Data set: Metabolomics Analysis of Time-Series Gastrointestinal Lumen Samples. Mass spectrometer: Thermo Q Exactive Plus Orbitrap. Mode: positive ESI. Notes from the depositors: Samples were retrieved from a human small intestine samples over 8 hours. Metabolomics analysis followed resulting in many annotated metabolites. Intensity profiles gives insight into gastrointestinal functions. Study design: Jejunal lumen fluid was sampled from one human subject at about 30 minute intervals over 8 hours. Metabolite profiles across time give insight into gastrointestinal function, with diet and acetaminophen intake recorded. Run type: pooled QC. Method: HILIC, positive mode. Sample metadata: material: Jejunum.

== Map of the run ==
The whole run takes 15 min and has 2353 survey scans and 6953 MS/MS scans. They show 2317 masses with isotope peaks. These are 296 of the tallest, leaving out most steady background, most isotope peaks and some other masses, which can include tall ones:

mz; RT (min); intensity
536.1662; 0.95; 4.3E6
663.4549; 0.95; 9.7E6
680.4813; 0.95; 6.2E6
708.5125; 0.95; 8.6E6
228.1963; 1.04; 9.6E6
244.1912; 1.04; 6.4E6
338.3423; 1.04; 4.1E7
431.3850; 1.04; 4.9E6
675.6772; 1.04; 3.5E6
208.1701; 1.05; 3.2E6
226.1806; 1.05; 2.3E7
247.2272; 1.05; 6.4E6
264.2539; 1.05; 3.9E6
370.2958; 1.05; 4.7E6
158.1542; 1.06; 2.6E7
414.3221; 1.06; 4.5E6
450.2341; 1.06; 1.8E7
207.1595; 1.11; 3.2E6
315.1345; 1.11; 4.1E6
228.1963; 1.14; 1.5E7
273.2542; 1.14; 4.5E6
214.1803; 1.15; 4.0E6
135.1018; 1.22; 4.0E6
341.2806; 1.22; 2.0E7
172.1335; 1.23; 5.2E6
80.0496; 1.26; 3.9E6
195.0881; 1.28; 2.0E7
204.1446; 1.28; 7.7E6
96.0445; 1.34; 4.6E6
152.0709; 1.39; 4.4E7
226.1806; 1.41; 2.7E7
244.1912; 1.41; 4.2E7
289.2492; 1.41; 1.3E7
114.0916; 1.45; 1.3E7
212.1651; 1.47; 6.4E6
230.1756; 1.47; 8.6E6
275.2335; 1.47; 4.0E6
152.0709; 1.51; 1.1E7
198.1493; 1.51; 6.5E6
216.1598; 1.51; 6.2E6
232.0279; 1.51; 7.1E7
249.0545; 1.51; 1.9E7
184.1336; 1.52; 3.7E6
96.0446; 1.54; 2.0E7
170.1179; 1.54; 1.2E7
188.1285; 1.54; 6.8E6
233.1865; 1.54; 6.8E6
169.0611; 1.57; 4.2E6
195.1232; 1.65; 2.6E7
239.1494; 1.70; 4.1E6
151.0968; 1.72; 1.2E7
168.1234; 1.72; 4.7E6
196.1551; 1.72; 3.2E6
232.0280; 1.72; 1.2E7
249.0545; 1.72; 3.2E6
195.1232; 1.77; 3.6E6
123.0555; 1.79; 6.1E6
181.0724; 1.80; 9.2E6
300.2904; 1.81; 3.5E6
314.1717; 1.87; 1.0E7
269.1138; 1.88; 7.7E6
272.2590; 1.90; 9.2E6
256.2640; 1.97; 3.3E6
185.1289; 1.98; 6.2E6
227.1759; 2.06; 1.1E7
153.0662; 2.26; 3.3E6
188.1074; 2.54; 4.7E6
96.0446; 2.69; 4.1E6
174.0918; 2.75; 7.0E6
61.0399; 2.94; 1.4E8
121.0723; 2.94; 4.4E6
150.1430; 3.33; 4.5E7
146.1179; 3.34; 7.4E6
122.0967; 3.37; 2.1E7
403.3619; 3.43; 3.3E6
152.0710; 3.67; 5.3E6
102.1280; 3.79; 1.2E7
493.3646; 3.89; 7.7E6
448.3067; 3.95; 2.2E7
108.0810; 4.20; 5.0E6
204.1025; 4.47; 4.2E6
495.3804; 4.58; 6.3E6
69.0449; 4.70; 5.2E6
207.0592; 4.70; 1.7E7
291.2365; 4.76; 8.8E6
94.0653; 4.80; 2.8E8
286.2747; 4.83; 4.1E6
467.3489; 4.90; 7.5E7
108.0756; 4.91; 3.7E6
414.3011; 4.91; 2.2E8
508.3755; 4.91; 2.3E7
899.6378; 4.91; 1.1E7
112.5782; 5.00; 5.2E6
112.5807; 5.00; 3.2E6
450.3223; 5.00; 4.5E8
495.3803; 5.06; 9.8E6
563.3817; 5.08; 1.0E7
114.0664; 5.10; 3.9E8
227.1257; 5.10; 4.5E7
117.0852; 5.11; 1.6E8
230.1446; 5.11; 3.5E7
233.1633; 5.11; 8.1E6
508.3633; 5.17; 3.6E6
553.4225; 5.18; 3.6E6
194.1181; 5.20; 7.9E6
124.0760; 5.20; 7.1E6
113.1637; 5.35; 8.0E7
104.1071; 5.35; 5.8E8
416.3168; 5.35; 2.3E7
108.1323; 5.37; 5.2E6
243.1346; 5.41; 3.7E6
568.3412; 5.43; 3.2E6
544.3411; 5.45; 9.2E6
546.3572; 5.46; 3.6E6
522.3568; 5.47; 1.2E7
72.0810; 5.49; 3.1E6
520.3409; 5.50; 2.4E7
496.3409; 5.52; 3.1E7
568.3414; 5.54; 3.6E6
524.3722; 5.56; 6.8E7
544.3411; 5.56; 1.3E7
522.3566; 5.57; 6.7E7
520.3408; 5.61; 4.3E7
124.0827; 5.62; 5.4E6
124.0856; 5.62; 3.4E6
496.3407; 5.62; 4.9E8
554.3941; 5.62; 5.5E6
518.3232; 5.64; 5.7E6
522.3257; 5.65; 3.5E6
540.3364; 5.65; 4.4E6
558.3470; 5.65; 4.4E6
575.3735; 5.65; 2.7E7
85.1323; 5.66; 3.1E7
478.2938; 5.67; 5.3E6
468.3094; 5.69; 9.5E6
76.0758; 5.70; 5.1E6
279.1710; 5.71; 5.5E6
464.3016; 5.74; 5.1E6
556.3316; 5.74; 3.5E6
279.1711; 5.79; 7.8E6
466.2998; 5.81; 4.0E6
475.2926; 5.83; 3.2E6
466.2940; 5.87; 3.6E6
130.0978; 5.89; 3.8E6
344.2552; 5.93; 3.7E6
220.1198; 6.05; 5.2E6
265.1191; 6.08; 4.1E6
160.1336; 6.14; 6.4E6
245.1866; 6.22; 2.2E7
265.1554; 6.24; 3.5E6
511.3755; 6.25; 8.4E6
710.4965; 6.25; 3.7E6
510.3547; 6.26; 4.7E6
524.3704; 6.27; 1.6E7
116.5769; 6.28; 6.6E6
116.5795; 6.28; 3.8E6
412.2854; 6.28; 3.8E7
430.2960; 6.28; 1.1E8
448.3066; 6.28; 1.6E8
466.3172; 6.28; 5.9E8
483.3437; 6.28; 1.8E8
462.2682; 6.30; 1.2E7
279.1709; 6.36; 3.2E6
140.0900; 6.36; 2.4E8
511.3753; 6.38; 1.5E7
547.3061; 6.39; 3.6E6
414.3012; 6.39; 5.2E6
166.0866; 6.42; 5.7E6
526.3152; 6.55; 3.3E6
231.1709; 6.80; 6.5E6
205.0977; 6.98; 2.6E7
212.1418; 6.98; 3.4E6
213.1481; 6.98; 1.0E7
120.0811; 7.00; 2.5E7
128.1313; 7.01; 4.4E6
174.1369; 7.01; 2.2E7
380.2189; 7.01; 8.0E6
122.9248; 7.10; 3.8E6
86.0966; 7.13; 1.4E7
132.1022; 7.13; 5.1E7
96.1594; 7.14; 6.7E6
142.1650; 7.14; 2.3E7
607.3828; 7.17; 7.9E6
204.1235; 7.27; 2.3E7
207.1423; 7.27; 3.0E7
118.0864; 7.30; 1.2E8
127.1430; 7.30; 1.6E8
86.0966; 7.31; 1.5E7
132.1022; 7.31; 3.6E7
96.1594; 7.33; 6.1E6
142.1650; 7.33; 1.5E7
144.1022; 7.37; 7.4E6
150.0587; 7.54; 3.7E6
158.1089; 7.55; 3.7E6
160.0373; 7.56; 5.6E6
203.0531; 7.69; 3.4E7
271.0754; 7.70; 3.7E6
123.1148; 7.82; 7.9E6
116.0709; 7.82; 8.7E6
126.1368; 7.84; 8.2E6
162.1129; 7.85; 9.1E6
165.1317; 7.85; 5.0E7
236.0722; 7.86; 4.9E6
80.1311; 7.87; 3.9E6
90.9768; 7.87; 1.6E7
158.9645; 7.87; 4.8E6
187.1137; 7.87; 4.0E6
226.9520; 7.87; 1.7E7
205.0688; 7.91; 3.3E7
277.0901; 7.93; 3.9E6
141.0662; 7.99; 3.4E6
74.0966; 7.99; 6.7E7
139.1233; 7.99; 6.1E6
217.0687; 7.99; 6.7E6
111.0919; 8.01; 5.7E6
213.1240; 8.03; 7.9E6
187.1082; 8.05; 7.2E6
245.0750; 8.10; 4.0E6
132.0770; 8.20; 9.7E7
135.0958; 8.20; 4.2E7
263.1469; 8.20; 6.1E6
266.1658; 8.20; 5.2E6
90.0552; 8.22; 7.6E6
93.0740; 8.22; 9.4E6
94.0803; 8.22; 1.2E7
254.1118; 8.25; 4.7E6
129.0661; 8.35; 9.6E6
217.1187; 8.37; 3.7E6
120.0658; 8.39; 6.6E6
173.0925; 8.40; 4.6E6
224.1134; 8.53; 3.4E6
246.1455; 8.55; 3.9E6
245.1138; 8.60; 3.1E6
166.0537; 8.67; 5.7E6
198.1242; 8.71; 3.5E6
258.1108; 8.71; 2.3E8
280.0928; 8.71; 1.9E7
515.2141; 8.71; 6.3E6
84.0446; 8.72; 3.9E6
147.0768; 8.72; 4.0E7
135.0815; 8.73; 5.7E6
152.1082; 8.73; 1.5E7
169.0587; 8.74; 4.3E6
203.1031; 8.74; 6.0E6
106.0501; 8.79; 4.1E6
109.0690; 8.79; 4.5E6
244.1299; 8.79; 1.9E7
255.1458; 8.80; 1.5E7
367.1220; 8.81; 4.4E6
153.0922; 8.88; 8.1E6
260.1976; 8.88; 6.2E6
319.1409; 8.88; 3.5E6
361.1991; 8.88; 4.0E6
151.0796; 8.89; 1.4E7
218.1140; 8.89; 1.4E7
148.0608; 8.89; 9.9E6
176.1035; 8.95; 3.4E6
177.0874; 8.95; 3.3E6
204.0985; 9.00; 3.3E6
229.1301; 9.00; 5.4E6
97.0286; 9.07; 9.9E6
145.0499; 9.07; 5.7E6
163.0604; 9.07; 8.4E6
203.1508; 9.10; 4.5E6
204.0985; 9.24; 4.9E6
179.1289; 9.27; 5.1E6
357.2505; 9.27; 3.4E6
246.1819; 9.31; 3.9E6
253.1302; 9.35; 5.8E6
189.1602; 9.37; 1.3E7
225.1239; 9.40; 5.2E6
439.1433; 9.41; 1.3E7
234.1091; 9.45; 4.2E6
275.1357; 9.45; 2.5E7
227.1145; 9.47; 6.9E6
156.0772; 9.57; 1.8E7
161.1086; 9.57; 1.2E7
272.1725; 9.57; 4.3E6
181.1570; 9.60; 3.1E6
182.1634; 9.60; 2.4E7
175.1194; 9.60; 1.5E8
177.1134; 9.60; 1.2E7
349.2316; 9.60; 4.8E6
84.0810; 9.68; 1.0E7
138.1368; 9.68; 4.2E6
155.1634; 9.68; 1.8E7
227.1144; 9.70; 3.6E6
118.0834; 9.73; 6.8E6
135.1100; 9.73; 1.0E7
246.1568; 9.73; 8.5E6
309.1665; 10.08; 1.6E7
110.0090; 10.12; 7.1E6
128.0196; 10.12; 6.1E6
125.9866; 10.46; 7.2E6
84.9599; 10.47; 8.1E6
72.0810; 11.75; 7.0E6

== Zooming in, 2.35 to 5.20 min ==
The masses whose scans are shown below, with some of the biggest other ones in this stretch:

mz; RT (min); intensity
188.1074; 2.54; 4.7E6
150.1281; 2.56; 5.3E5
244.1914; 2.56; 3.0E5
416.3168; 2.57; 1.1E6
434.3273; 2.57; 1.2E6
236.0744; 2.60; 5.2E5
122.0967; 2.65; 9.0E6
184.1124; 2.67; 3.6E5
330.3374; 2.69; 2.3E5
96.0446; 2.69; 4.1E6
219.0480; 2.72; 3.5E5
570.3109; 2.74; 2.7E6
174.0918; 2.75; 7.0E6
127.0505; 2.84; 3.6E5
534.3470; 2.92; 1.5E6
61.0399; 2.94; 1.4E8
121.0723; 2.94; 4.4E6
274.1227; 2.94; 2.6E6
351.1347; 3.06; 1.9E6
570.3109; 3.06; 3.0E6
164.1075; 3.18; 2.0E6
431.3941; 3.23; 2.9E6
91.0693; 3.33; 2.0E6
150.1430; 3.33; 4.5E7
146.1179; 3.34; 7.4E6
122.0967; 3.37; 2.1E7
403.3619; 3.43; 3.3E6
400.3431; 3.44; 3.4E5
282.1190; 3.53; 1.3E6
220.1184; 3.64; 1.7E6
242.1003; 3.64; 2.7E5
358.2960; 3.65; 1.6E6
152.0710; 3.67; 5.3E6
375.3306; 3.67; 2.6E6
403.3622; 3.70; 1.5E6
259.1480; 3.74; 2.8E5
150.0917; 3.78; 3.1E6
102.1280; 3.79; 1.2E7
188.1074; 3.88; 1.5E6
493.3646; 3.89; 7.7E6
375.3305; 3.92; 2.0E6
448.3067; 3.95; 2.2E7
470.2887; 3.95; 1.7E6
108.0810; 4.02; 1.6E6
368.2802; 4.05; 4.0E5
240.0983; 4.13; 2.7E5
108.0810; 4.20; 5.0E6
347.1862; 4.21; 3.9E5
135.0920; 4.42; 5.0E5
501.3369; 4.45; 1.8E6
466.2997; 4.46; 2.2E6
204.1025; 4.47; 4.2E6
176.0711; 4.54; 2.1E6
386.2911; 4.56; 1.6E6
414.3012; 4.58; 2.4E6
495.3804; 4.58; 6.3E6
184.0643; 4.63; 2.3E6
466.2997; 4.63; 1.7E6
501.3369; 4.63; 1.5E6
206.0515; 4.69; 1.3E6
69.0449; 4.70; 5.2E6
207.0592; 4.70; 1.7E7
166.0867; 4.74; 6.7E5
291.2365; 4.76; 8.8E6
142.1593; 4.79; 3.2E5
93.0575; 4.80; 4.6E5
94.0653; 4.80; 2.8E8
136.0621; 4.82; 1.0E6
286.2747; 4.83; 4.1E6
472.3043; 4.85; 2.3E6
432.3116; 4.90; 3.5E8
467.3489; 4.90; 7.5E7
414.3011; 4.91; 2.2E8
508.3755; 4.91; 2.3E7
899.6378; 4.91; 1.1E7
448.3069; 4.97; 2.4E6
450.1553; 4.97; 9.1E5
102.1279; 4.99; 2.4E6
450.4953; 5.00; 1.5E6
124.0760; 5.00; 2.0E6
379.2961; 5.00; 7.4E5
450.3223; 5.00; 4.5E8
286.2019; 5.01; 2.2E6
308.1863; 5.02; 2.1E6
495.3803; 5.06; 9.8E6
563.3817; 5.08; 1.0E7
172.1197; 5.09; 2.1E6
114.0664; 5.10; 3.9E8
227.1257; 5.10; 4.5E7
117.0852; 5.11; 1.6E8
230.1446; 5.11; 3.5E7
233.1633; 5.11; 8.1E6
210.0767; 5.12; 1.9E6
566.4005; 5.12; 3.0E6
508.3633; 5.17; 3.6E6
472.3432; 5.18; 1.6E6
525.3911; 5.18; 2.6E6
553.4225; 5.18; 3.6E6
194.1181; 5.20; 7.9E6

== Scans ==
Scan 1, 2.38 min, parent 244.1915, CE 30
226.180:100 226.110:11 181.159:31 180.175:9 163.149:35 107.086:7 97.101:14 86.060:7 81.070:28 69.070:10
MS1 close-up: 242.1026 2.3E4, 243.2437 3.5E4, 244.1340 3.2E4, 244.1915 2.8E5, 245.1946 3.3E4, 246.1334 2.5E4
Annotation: Likely formula C13H25NO3 ([M+H]+, ion C13H26NO3+).
Possible structures for C13H25NO3 [M+H]+ (probability):
  0.16 12-formamidododecanoic acid, O=CNCCCCCCCCCCCC(=O)O
  0.09 N-Undecanoylglycine, CCCCCCCCCCC(=O)NCC(=O)O
  0.03 13-amino-13-oxotridecanoic acid, NC(=O)CCCCCCCCCCCC(=O)O (in silico)
  0.72 something else
Peaks:
  m/z 226.180 C13H24NO2+ (H2O lost)
  m/z 181.159 C12H21O+ (CH5NO2 lost)
  m/z 180.175 C12H22N+ (CH2O2 + H2O lost)
  m/z 163.149 C12H19+
  m/z 107.086 C8H11+
  m/z 97.101 C7H13+
  m/z 86.060 C4H8NO+
  m/z 81.070 C6H9+
  m/z 69.070 C5H9+

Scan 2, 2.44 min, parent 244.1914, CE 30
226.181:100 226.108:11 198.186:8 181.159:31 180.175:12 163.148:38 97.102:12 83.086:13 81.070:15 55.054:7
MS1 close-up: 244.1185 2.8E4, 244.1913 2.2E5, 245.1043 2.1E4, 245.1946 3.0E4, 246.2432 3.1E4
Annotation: Likely formula C13H25NO3 ([M+H]+, ion C13H26NO3+).
Possible structures for C13H25NO3 [M+H]+ (probability):
  0.16 12-formamidododecanoic acid, O=CNCCCCCCCCCCCC(=O)O
  0.09 N-Undecanoylglycine, CCCCCCCCCCC(=O)NCC(=O)O
  0.03 13-amino-13-oxotridecanoic acid, NC(=O)CCCCCCCCCCCC(=O)O (in silico)
  0.72 something else
Peaks:
  m/z 226.181 C13H24NO2+ (H2O lost)
  m/z 198.186 C12H24NO+ (CH2O2 lost)
  m/z 181.159 C12H21O+ (CH5NO2 lost)
  m/z 180.175 C12H22N+ (CH2O2 + H2O lost)
  m/z 163.148 C12H19+
  m/z 97.102 C7H13+
  m/z 83.086 C6H11+
  m/z 81.070 C6H9+
  m/z 55.054 C4H7+

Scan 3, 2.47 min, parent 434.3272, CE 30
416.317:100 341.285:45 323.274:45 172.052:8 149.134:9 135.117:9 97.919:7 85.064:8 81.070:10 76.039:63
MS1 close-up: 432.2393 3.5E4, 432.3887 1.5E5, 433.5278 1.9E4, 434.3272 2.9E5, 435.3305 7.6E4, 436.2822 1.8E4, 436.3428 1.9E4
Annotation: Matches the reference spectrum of Glycolithocholic acid. Formula C26H43NO4, ion [M+H]+, structure CC(CCC(=O)NCC(=O)O)C1CCC2C3CCC4CC(O)CCC4(C)C3CCC12C.
Peaks:
  m/z 416.317 C26H42NO3+ (H2O lost)
  m/z 341.285 C24H37O+ (C2H7NO3 lost)
  m/z 323.274 C24H35+
  m/z 149.134 C11H17+
  m/z 76.039 C2H6NO2+

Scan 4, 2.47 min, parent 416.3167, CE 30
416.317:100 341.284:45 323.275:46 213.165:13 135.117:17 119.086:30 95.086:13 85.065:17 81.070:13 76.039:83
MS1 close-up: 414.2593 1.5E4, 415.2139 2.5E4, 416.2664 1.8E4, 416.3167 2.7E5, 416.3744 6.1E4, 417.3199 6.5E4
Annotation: Appears at about the same time as scan 3, and the two masses fit one molecule, C26H43NO4, as [M+H]+ there and [M+H-H2O]+ here. The ion is then C26H42NO3+.
Peaks:
  m/z 416.317 C26H42NO3+ precursor
  m/z 341.284 C24H37O+ (C2H5NO2 lost)
  m/z 323.275 C24H35+ (C2H7NO3 lost)
  m/z 213.165 C16H21+
  m/z 135.117 C10H15+
  m/z 119.086 C9H11+
  m/z 95.086 C7H11+
  m/z 85.065 C5H9O+
  m/z 81.070 C6H9+
  m/z 76.039 C2H6NO2+

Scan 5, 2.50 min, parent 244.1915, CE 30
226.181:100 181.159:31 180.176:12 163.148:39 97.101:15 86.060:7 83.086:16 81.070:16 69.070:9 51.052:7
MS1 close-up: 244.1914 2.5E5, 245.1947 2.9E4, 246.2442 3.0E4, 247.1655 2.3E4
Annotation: Likely formula C13H25NO3 ([M+H]+, ion C13H26NO3+).
Possible structures for C13H25NO3 [M+H]+ (probability):
  0.16 12-formamidododecanoic acid, O=CNCCCCCCCCCCCC(=O)O
  0.09 N-Undecanoylglycine, CCCCCCCCCCC(=O)NCC(=O)O
  0.03 13-amino-13-oxotridecanoic acid, NC(=O)CCCCCCCCCCCC(=O)O (in silico)
  0.72 something else
Peaks:
  m/z 226.181 C13H24NO2+ (H2O lost)
  m/z 181.159 C12H21O+ (CH5NO2 lost)
  m/z 180.176 C12H22N+ (CH2O2 + H2O lost)
  m/z 163.148 C12H19+
  m/z 97.101 C7H13+
  m/z 86.060 C4H8NO+
  m/z 83.086 C6H11+
  m/z 81.070 C6H9+
  m/z 69.070 C5H9+

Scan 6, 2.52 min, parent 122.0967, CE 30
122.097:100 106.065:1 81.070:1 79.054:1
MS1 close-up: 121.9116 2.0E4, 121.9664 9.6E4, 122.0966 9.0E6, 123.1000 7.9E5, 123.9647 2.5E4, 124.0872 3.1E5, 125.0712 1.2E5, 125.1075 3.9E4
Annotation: The ion is C8H12N+.
Peaks:
  m/z 122.097 C8H12N+ precursor
  m/z 106.065 C7H8N+ (CH4 lost)
  m/z 81.070 C6H9+ (C2H3N lost)
  m/z 79.054 C6H7+ (C2H5N lost)

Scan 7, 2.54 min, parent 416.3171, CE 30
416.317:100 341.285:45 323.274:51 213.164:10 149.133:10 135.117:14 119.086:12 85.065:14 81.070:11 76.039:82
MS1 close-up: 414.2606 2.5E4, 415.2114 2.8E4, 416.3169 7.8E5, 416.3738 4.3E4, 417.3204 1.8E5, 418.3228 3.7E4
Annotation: Appears at about the same time as scan 3, and the two masses fit one molecule, C26H43NO4, as [M+H]+ there and [M+H-H2O]+ here. That would make the ion C26H42NO3+.
Peaks:
  m/z 416.317 C26H42NO3+ precursor
  m/z 341.285 C24H37O+ (C2H5NO2 lost)
  m/z 323.274 C24H35+ (C2H7NO3 lost)
  m/z 213.164 C16H21+
  m/z 149.133 C11H17+
  m/z 135.117 C10H15+
  m/z 119.086 C9H11+
  m/z 85.065 C5H9O+
  m/z 81.070 C6H9+
  m/z 76.039 C2H6NO2+

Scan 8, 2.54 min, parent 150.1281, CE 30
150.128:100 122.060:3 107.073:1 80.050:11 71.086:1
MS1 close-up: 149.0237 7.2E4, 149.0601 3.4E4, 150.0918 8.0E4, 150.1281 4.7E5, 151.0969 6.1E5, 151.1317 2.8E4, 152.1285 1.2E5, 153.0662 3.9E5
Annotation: The ion is C10H16N+. Class: Pyridines and derivatives.
Possible structures for C10H16N [M]+ (probability):
  0.16 1-pentylpyridin-1-ium, CCCCC[n+]1ccccc1
  0.10 1-(3-methylbutyl)pyridin-1-ium, CC(C)CC[n+]1ccccc1
  0.74 something else
Peaks:
  m/z 150.128 C10H16N+ precursor
  m/z 80.050 C5H6N+ (C5H10 lost)
  m/z 71.086 C5H11+ (C5H5N lost)

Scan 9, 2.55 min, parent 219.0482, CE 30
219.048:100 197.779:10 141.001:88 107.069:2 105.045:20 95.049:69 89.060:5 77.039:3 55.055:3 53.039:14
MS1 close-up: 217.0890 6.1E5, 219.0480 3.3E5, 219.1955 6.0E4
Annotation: Likely formula C12H10O2S ([M+H]+, ion C12H11O2S+). Class: Benzene and substituted derivatives.
Possible structures for C12H10O2S [M+H]+ (probability):
  0.45 Diphenylsulfone, O=S(=O)(c1ccccc1)c1ccccc1
  0.55 something else
Peaks:
  m/z 219.048 C12H11O2S+ precursor
  m/z 141.001 C6H5O2S+ (C6H6 lost)
  m/z 95.049 C6H7O+
  m/z 53.039 C4H5+

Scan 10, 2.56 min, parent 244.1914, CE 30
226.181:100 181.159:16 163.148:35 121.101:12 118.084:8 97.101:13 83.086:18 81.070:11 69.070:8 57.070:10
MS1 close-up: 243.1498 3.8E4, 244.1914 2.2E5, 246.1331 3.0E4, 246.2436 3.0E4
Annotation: Likely formula C13H25NO3 ([M+H]+, ion C13H26NO3+). Class: Fatty Acyls.
Possible structures for C13H25NO3 [M+H]+ (probability):
  0.16 12-formamidododecanoic acid, O=CNCCCCCCCCCCCC(=O)O
  0.09 N-Undecanoylglycine, CCCCCCCCCCC(=O)NCC(=O)O
  0.03 13-amino-13-oxotridecanoic acid, NC(=O)CCCCCCCCCCCC(=O)O (in silico)
  0.72 something else
Peaks:
  m/z 226.181 C13H24NO2+ (H2O lost)
  m/z 181.159 C12H21O+ (CH5NO2 lost)
  m/z 163.148 C12H19+
  m/z 121.101 C9H13+
  m/z 97.101 C7H13+
  m/z 83.086 C6H11+
  m/z 81.070 C6H9+
  m/z 69.070 C5H9+
  m/z 57.070 C4H9+

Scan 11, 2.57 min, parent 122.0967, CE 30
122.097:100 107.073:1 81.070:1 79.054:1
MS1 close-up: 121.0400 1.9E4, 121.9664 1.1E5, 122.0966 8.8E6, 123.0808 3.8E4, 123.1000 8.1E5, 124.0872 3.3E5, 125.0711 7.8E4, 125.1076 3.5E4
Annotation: The ion is C8H12N+.
Peaks:
  m/z 122.097 C8H12N+ precursor
  m/z 107.073 C7H9N+•
  m/z 81.070 C6H9+ (C2H3N lost)
  m/z 79.054 C6H7+ (C2H5N lost)

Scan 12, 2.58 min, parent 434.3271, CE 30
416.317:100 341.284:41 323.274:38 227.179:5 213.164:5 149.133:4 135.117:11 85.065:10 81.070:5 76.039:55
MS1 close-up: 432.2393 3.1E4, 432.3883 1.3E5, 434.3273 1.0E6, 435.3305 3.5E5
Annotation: Level 3: C26H43NO4 | [M+H]+ | Glycolithocholic acid or isomer | CC(CCC(=O)NCC(=O)O)C1CCC2C3CCC4CC(O)CCC4(C)C3CCC12C.
Peaks:
  m/z 416.317 C26H42NO3+ (H2O lost)
  m/z 341.284 C24H37O+ (C2H7NO3 lost)
  m/z 323.274 C24H35+
  m/z 149.133 C11H17+
  m/z 76.039 C2H6NO2+

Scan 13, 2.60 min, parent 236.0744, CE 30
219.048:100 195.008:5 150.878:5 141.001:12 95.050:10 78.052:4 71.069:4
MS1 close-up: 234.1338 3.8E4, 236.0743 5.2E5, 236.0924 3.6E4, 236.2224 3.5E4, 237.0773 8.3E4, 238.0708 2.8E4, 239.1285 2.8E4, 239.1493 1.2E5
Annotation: Best structure, with high confidence: Diphenylsulfone, O=S(=O)(c1ccccc1)c1ccccc1 (C12H10O2S, [M+NH4]+).
Possible structures for C12H10O2S [M+NH4]+ (probability):
  0.94 Diphenylsulfone, O=S(=O)(c1ccccc1)c1ccccc1
  0.06 something else
Peaks:
  m/z 219.048 C12H11O2S+ (NH3 lost)
  m/z 141.001 C6H5O2S+ (*S(=O)(=O)c1ccccc1)
  m/z 95.050 C6H7O+

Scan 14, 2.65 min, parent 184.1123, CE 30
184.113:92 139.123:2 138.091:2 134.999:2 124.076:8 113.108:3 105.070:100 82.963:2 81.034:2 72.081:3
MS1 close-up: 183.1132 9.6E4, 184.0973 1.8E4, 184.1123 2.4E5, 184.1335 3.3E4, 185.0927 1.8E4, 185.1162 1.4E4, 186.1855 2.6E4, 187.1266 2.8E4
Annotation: Likely formula C13H14N ([M]+, ion C13H14N+).
Possible structures for C13H14N [M]+ (probability):
  0.18 1-[(3-methylphenyl)methyl]pyridin-1-ium, Cc1cccc(C[n+]2ccccc2)c1
  0.14 1-(2-phenylethyl)pyridin-1-ium, c1ccc(CC[n+]2ccccc2)cc1
  0.08 1-[(2-methylphenyl)methyl]pyridin-1-ium, Cc1ccccc1C[n+]1ccccc1
  0.60 something else
Peaks:
  m/z 184.113 C13H14N+ precursor
  m/z 105.070 C8H9+ (C5H5N lost)

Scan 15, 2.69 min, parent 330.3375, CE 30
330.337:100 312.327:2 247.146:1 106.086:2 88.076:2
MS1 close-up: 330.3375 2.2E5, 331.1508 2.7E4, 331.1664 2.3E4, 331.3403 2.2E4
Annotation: The ion is C20H44NO2+.
Peaks:
  m/z 330.337 C20H44NO2+ precursor
  m/z 312.327 C20H42NO+ (H2O lost)

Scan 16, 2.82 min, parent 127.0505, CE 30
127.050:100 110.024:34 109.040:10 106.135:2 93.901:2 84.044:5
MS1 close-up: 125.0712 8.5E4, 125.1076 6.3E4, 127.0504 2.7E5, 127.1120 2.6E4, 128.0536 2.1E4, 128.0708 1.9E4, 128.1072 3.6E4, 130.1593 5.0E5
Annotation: Likely formula C5H6N2O2 ([M+H]+, ion C5H7N2O2+).
Possible structures for C5H6N2O2 [M+H]+ (probability):
  0.32 Thymine, Cc1cnc(O)nc1O
  0.07 6-methyl-1H-pyrimidine-2,4-dione, Cc1cc(=O)[nH]c(=O)[nH]1
  0.61 something else
Peaks:
  m/z 127.050 C5H7N2O2+ precursor
  m/z 110.024 C5H4NO2+ (NH3 lost)
  m/z 109.040 C5H5N2O+ (H2O lost)
  m/z 84.044 C4H6NO+ (HNCO lost)

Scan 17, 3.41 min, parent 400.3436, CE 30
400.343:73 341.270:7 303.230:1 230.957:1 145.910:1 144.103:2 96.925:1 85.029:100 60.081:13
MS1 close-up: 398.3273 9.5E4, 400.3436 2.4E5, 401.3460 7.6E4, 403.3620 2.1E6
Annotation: CAR 16:0, C23H45NO4, [M+H]+; acylcarnitine by its class-specific fragments.
Peaks:
  m/z 400.343 C23H46NO4+ precursor
  m/z 341.270 C20H37O4+ (C3H9N lost)
  m/z 85.029 C4H5O2+
  m/z 60.081 C3H10N+

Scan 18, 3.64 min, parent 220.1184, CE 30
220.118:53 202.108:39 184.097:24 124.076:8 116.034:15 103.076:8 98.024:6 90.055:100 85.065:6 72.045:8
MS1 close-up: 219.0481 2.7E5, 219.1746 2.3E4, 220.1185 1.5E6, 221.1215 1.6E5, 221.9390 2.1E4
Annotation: [M+H]+ of pantothenic acid (C9H17NO5); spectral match. CC(C)(CO)C(O)C(=O)NCCC(=O)O.
Peaks:
  m/z 220.118 C9H18NO5+ precursor
  m/z 202.108 C9H16NO4+ (H2O lost)
  m/z 184.097 C9H14NO3+ (2 H2O lost)
  m/z 124.076 C7H10NO+
  m/z 116.034 C4H6NO3+ (*C(=O)NCCC(=O)O)
  m/z 103.076 C5H11O2+ (*C(O)C(C)(C)CO)
  m/z 98.024 C4H4NO2+
  m/z 90.055 C3H8NO2+
  m/z 85.065 C5H9O+
  m/z 72.045 C3H6NO+

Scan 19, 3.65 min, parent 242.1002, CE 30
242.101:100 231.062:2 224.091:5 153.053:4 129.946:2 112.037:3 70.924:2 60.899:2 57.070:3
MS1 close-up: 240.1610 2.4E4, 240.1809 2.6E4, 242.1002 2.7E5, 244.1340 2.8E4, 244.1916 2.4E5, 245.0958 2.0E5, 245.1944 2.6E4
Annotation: Elutes with scan 18, and together they fit one molecule, C9H17NO5, as [M+H]+ there and [M+Na]+ here. Tentatively pantothenic acid, CC(C)(CO)C(O)C(=O)NCCC(=O)O (C9H17NO5, [M+Na]+).
Possible structures for C9H17NO5 [M+Na]+ (probability):
  0.62 pantothenic acid, CC(C)(CO)C(O)C(=O)NCCC(=O)O
  0.38 something else
Peaks:
  m/z 242.101 C9H17NNaO5+ precursor
  m/z 224.091 C9H15NNaO4+ (H2O lost)
  m/z 153.053 C6H10NaO3+ (C3H7NO2 lost)
  m/z 112.037 C3H7NNaO2+
  m/z 57.070 C4H9+

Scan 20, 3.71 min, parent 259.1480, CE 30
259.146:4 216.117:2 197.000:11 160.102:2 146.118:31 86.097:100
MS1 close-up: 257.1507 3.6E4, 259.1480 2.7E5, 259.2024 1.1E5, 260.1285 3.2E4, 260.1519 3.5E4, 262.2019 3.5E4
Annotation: The ion is C12H23N2O2S+. Another ion of the same compound would help confirm this.
Peaks:
  m/z 259.146 C12H23N2O2S+ precursor
  m/z 146.118 C7H16NO2+
  m/z 86.097 C5H12N+

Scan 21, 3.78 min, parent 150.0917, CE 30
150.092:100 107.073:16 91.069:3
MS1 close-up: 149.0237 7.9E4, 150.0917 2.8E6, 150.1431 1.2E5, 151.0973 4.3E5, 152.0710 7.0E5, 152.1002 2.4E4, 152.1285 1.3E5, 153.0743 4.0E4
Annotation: The ion is C9H12NO+.
Peaks:
  m/z 150.092 C9H12NO+ precursor
  m/z 107.073 C7H9N+•

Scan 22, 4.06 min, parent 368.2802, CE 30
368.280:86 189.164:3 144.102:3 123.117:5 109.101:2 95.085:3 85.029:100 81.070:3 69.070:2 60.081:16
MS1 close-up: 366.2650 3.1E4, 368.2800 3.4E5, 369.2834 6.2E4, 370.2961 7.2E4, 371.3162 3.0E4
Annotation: The ion is C21H38NO4+.
Peaks:
  m/z 368.280 C21H38NO4+ precursor
  m/z 123.117 C9H15+
  m/z 85.029 C4H5O2+
  m/z 60.081 C3H10N+

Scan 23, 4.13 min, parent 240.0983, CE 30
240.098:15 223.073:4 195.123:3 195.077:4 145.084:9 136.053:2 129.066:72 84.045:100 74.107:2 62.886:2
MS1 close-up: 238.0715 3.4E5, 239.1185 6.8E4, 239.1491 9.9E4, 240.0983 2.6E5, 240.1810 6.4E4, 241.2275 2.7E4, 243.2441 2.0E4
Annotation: The ion is C10H14N3O4+.
Peaks:
  m/z 240.098 C10H14N3O4+ precursor
  m/z 129.066 C5H9N2O2+
  m/z 84.045 C4H6NO+

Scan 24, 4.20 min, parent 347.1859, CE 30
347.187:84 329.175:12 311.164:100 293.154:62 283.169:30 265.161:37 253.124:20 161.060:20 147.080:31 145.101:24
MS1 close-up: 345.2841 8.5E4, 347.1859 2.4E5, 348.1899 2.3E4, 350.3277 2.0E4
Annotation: The ion is C20H27O5+.
Peaks:
  m/z 347.187 C20H27O5+ precursor
  m/z 329.175 C20H25O4+ (H2O lost)
  m/z 311.164 C20H23O3+ (2 H2O lost)
  m/z 293.154 C20H21O2+ (3 H2O lost)
  m/z 283.169 C19H23O2+ (CH2O2 + H2O lost)
  m/z 161.060 C10H9O2+
  m/z 147.080 C10H11O+
  m/z 145.101 C11H13+

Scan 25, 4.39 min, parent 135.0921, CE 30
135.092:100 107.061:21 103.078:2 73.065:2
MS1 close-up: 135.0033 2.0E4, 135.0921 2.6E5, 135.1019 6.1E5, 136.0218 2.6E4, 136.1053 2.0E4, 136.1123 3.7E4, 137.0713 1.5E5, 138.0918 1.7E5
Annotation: Likely formula C8H10N2 ([M+H]+, ion C8H11N2+).
Possible structures for C8H10N2 [M+H]+ (probability):
  0.14 5,6,7,8-tetrahydroquinoxaline, c1cnc2c(n1)CCCC2
  0.13 6,7-Dihydro-5-methyl-5H-cyclopenta[b]pyrazine, CC1CCc2nccnc21
  0.73 something else
Peaks:
  m/z 135.092 C8H11N2+ precursor
  m/z 107.061 C6H7N2+ (C2H4 lost)

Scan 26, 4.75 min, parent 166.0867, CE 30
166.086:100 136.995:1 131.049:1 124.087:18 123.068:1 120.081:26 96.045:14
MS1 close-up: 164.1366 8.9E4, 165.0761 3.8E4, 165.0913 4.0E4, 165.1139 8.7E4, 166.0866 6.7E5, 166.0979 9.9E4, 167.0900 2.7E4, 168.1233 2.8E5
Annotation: Likely formula C9H11NO2 ([M+H]+, ion C9H12NO2+).
Possible structures for C9H11NO2 [M+H]+ (probability):
  0.47 Phenylalanine, NC(Cc1ccccc1)C(=O)O
  0.04 2,3,5,6-tetrahydro-1H-indole-2-carboxylic acid, O=C(O)C1CC2=CCCC=C2N1
  0.49 something else
Peaks:
  m/z 166.086 C9H12NO2+ precursor
  m/z 120.081 C8H10N+ (CH2O2 lost)
  m/z 96.045 C5H6NO+ (C4H6O lost)

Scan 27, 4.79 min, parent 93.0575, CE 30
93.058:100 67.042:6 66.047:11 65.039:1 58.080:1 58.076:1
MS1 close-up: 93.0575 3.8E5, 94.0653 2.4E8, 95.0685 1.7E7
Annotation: Mass differences fit HCN to 66.047. By mass alone: 65.039 C5H5+. No formula scored well. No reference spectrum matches.

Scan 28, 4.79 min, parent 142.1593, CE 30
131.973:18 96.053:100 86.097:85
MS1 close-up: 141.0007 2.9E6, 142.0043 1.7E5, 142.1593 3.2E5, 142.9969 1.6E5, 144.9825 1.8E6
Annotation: The ion is C9H20N+. Much of the strong signal is not assigned to this ion.

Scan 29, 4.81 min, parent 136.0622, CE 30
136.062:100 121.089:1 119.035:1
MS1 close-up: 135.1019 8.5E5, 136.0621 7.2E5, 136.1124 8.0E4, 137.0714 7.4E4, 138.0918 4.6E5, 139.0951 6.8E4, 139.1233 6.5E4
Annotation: The ion is C5H6N5+.
Peaks:
  m/z 136.062 C5H6N5+ precursor
  m/z 119.035 C5H3N4+ (NH3 lost)

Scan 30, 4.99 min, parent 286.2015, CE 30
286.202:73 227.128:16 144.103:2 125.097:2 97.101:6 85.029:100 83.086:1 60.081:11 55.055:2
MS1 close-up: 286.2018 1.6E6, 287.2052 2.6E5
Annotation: The ion is C15H28NO4+.
Peaks:
  m/z 286.202 C15H28NO4+ precursor
  m/z 227.128 C12H19O4+ (C3H9N lost)
  m/z 97.101 C7H13+
  m/z 85.029 C4H5O2+
  m/z 60.081 C3H10N+

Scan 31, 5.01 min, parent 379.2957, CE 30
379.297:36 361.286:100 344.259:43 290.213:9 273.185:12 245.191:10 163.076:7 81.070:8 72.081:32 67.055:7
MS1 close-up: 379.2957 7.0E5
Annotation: Likely formula C22H38N2O3 ([M+H]+, ion C22H39N2O3+).
Peaks:
  m/z 379.297 C22H39N2O3+ precursor
  m/z 361.286 C22H37N2O2+ (H2O lost)
  m/z 344.259 C22H34NO2+ (H2O + NH3 lost)
  m/z 290.213 C18H28NO2+ (C4H11NO lost)
  m/z 245.191 C17H25O+
  m/z 163.076 C10H11O2+
  m/z 81.070 C6H9+
  m/z 72.081 C4H10N+
  m/z 67.055 C5H7+

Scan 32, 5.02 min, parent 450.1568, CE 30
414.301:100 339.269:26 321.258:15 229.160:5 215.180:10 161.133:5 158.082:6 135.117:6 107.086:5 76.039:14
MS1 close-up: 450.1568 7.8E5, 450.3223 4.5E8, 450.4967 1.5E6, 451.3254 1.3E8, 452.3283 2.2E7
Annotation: By mass alone: 158.082 C7H12NO3+, 135.117 C10H15+, 76.039 C2H6NO2+. No formula scored well. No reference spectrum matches. The spectrum may be mixed.

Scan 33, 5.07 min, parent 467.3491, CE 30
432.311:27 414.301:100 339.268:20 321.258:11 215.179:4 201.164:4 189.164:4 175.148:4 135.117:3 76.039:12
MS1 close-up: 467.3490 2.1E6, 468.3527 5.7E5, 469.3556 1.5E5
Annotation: Formula C26H43NO5, ion [M+NH4]+. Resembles Glycoursodeoxycholic acid (CC(CCC(=O)NCC(=O)O)C1CCC2C3C(O)CC4CC(O)CCC4(C)C3CCC12C) but not peak for peak; possibly an isomer.
Peaks:
  m/z 432.311 C26H42NO4+ (H2O + NH3 lost)
  m/z 414.301 C26H40NO3+ (2 H2O + NH3 lost)
  m/z 339.268 C24H35O+
  m/z 321.258 C24H33+
  m/z 215.179 C16H23+
  m/z 201.164 C15H21+
  m/z 189.164 C14H21+
  m/z 175.148 C13H19+
  m/z 76.039 C2H6NO2+

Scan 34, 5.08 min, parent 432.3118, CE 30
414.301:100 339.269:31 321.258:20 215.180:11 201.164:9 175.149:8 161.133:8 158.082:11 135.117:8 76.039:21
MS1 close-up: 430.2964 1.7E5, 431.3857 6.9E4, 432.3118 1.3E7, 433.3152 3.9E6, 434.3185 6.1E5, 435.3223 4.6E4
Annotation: Comes out with scan 33, and the two masses fit one molecule, C26H43NO5, as [M+NH4]+ there and [M+H-H2O]+ here. That would make the ion C26H42NO4+.
Peaks:
  m/z 414.301 C26H40NO3+ (H2O lost)
  m/z 339.269 C24H35O+ (C2H7NO3 lost)
  m/z 321.258 C24H33+
  m/z 215.180 C16H23+
  m/z 201.164 C15H21+
  m/z 175.149 C13H19+
  m/z 161.133 C12H17+
  m/z 158.082 C7H12NO3+
  m/z 135.117 C10H15+
  m/z 76.039 C2H6NO2+

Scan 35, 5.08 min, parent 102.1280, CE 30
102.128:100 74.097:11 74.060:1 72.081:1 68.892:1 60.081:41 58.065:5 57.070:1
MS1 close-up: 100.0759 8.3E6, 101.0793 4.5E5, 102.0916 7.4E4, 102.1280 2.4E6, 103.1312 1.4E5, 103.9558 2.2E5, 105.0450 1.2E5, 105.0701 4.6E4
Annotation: The ion is C6H16N+.
Peaks:
  m/z 102.128 C6H16N+ precursor
  m/z 74.097 C4H12N+ (C2H4 lost)
  m/z 60.081 C3H10N+ (C3H6 lost)
  m/z 58.065 C3H8N+ (C3H8 lost)

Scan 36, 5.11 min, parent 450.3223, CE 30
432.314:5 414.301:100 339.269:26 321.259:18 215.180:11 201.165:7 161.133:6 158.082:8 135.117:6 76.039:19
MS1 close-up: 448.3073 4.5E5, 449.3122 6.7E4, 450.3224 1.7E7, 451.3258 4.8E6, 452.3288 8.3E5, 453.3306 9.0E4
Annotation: Glycoursodeoxycholic acid, CC(CCC(=O)NCC(=O)O)C1CCC2C3C(O)CC4CC(O)CCC4(C)C3CCC12C or a close isomer (C26H43NO5, [M+H]+).
Peaks:
  m/z 414.301 C26H40NO3+ (2 H2O lost)
  m/z 339.269 C24H35O+
  m/z 321.259 C24H33+
  m/z 215.180 C16H23+
  m/z 201.165 C15H21+
  m/z 161.133 C12H17+
  m/z 158.082 C7H12NO3+
  m/z 135.117 C10H15+
  m/z 76.039 C2H6NO2+

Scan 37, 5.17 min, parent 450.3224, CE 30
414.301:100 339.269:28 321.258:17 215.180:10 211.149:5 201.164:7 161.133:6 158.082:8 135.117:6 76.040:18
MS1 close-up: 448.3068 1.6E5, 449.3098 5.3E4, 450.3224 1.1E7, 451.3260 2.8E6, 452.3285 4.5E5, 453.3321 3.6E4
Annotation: C26H43NO5, seen as [M+H]+. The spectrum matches Glycoursodeoxycholic acid, CC(CCC(=O)NCC(=O)O)C1CCC2C3C(O)CC4CC(O)CCC4(C)C3CCC12C (MSI level 2). The isomer glycodeoxycholic acid (CC(CCC(=O)NCC(=O)O)C1CCC2C3CCC4CC(O)CCC4(C)C3CC(O)C12C) fits about as well.
Peaks:
  m/z 414.301 C26H40NO3+ (2 H2O lost)
  m/z 339.269 C24H35O+
  m/z 321.258 C24H33+
  m/z 215.180 C16H23+
  m/z 211.149 C16H19+
  m/z 201.164 C15H21+
  m/z 161.133 C12H17+
  m/z 158.082 C7H12NO3+
  m/z 135.117 C10H15+
  m/z 76.040 C2H6NO2+

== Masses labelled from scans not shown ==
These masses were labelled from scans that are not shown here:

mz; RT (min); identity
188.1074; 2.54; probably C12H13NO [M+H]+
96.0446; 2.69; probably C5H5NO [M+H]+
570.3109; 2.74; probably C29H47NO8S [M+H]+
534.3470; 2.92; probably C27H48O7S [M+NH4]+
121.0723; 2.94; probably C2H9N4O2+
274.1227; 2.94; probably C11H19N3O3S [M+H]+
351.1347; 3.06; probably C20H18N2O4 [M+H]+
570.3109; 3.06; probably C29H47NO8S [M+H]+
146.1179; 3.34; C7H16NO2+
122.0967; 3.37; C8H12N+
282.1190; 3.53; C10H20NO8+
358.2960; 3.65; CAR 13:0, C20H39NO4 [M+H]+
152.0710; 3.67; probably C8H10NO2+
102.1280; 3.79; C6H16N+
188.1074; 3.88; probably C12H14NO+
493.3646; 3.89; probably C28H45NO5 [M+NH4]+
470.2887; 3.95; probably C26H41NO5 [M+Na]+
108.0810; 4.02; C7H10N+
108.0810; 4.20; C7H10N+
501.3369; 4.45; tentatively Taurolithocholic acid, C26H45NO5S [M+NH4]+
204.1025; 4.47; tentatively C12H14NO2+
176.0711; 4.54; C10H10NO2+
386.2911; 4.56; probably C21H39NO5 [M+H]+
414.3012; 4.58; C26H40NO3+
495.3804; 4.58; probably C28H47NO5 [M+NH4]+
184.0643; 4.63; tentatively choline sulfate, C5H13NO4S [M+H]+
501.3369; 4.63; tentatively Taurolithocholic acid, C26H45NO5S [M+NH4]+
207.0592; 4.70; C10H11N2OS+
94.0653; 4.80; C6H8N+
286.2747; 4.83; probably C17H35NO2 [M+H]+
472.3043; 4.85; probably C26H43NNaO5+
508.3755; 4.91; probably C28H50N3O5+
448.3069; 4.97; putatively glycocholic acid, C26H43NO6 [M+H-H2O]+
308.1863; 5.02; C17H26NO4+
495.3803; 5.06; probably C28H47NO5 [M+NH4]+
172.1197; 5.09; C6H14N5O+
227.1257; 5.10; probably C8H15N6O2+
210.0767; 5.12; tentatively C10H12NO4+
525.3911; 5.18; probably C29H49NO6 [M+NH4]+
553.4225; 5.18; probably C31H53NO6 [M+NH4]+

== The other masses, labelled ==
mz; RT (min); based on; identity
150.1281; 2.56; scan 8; C10H16N+
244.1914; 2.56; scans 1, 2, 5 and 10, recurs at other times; probably C13H25NO3 [M+H]+ (perhaps background, or a peak's tail)
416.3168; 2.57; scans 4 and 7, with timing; probably [M+H-H2O]+ of the molecule that gives 434.3273 (putatively Glycolithocholic acid)
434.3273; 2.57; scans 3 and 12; putatively Glycolithocholic acid, C26H43NO4 [M+H]+
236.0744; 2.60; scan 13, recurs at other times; Diphenylsulfone, C12H10O2S [M+NH4]+, usually a lab contaminant (perhaps background, or a peak's tail)
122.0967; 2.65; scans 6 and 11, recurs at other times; C8H12N+ (perhaps background, or a peak's tail)
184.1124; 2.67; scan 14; probably C13H14N [M]+
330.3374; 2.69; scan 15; C20H44NO2+
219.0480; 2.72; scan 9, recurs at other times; probably C12H10O2S [M+H]+ (perhaps background, or a peak's tail)
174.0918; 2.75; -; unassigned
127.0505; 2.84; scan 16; probably C5H6N2O2 [M+H]+
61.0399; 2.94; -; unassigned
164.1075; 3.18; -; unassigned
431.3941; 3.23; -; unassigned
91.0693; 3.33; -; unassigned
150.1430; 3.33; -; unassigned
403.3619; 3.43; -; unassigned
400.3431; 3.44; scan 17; CAR 16:0, C23H45NO4 [M+H]+
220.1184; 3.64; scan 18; putatively pantothenic acid, C9H17NO5 [M+H]+
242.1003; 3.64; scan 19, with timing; probably [M+Na]+ of the molecule that gives 220.1184 (putatively pantothenic acid)
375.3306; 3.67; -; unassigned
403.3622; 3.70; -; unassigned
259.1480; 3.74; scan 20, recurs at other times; probably C12H23N2O2S+ (perhaps background, or a peak's tail)
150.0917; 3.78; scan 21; C9H12NO+
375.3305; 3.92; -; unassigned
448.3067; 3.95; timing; probably [M+H]+ of the molecule that gives 470.2887 (C26H41NO5)
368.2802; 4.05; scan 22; C21H38NO4+
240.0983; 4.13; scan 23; C10H14N3O4+
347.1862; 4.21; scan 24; C20H27O5+
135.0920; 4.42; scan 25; probably C8H10N2 [M+H]+
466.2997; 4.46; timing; probably [M+H-H2O]+ of the molecule that gives 501.3369 (tentatively Taurolithocholic acid)
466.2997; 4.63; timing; probably [M+H-H2O]+ of the molecule that gives 501.3369 (tentatively Taurolithocholic acid)
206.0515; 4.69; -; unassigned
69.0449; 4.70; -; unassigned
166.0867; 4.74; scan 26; probably C9H11NO2 [M+H]+
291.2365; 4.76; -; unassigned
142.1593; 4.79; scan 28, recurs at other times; probably C9H20N+ (the spectrum may be mixed) (perhaps background, or a peak's tail)
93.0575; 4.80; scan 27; unassigned
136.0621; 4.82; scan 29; C5H6N5+
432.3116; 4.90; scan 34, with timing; probably [M+H-H2O]+ of the molecule that gives 467.3489 (tentatively Glycoursodeoxycholic acid or an isomer)
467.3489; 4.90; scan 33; tentatively Glycoursodeoxycholic acid or an isomer, C26H43NO5 [M+NH4]+
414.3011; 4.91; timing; probably [M+H-2H2O]+ of the molecule that gives 467.3489 (tentatively Glycoursodeoxycholic acid or an isomer)
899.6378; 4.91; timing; probably [2M+H]+ of the molecule that gives 467.3489 (tentatively Glycoursodeoxycholic acid or an isomer)
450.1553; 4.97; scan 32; unassigned
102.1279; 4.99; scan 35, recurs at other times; C6H16N+ (perhaps background, or a peak's tail)
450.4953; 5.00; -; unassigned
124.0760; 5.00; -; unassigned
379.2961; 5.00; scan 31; probably C22H38N2O3 [M+H]+
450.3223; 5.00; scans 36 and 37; Glycoursodeoxycholic acid or an isomer, C26H43NO5 [M+H]+
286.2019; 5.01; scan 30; C15H28NO4+
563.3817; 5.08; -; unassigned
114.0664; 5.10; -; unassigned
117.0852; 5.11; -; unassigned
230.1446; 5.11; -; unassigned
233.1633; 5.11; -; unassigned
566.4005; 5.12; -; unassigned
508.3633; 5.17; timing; probably [M+H]+ of the molecule that gives 525.3911 (C29H49NO6)
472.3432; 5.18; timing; probably [M+H-2H2O]+ of the molecule that gives 525.3911 (C29H49NO6)
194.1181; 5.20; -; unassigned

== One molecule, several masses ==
- At 2.57 min, 2 masses probably come from one molecule, putatively Glycolithocholic acid (C26H43NO4): 434.3273 [M+H]+ and 416.3168 [M+H-H2O]+.
- At 3.64 min, 2 masses probably come from one molecule, putatively pantothenic acid (C9H17NO5): 220.1184 [M+H]+ and 242.1003 [M+Na]+.
- At 3.95 min, 2 masses probably come from one molecule, C26H41NO5: 470.2887 [M+Na]+ and 448.3067 [M+H]+.
- At 4.45 min, 2 masses probably come from one molecule, tentatively Taurolithocholic acid (C26H45NO5S): 501.3369 [M+NH4]+ and 466.2997 [M+H-H2O]+.
- At 4.63 min, 2 masses probably come from one molecule, tentatively Taurolithocholic acid (C26H45NO5S): 501.3369 [M+NH4]+ and 466.2997 [M+H-H2O]+.
- At 4.90 min, 4 masses probably come from one molecule, tentatively Glycoursodeoxycholic acid or an isomer (C26H43NO5): 467.3489 [M+NH4]+, 432.3116 [M+H-H2O]+, 414.3011 [M+H-2H2O]+ and 899.6378 [2M+H]+.
- At 5.18 min, 3 masses probably come from one molecule, C29H49NO6: 525.3911 [M+NH4]+, 508.3633 [M+H]+ and 472.3432 [M+H-2H2O]+.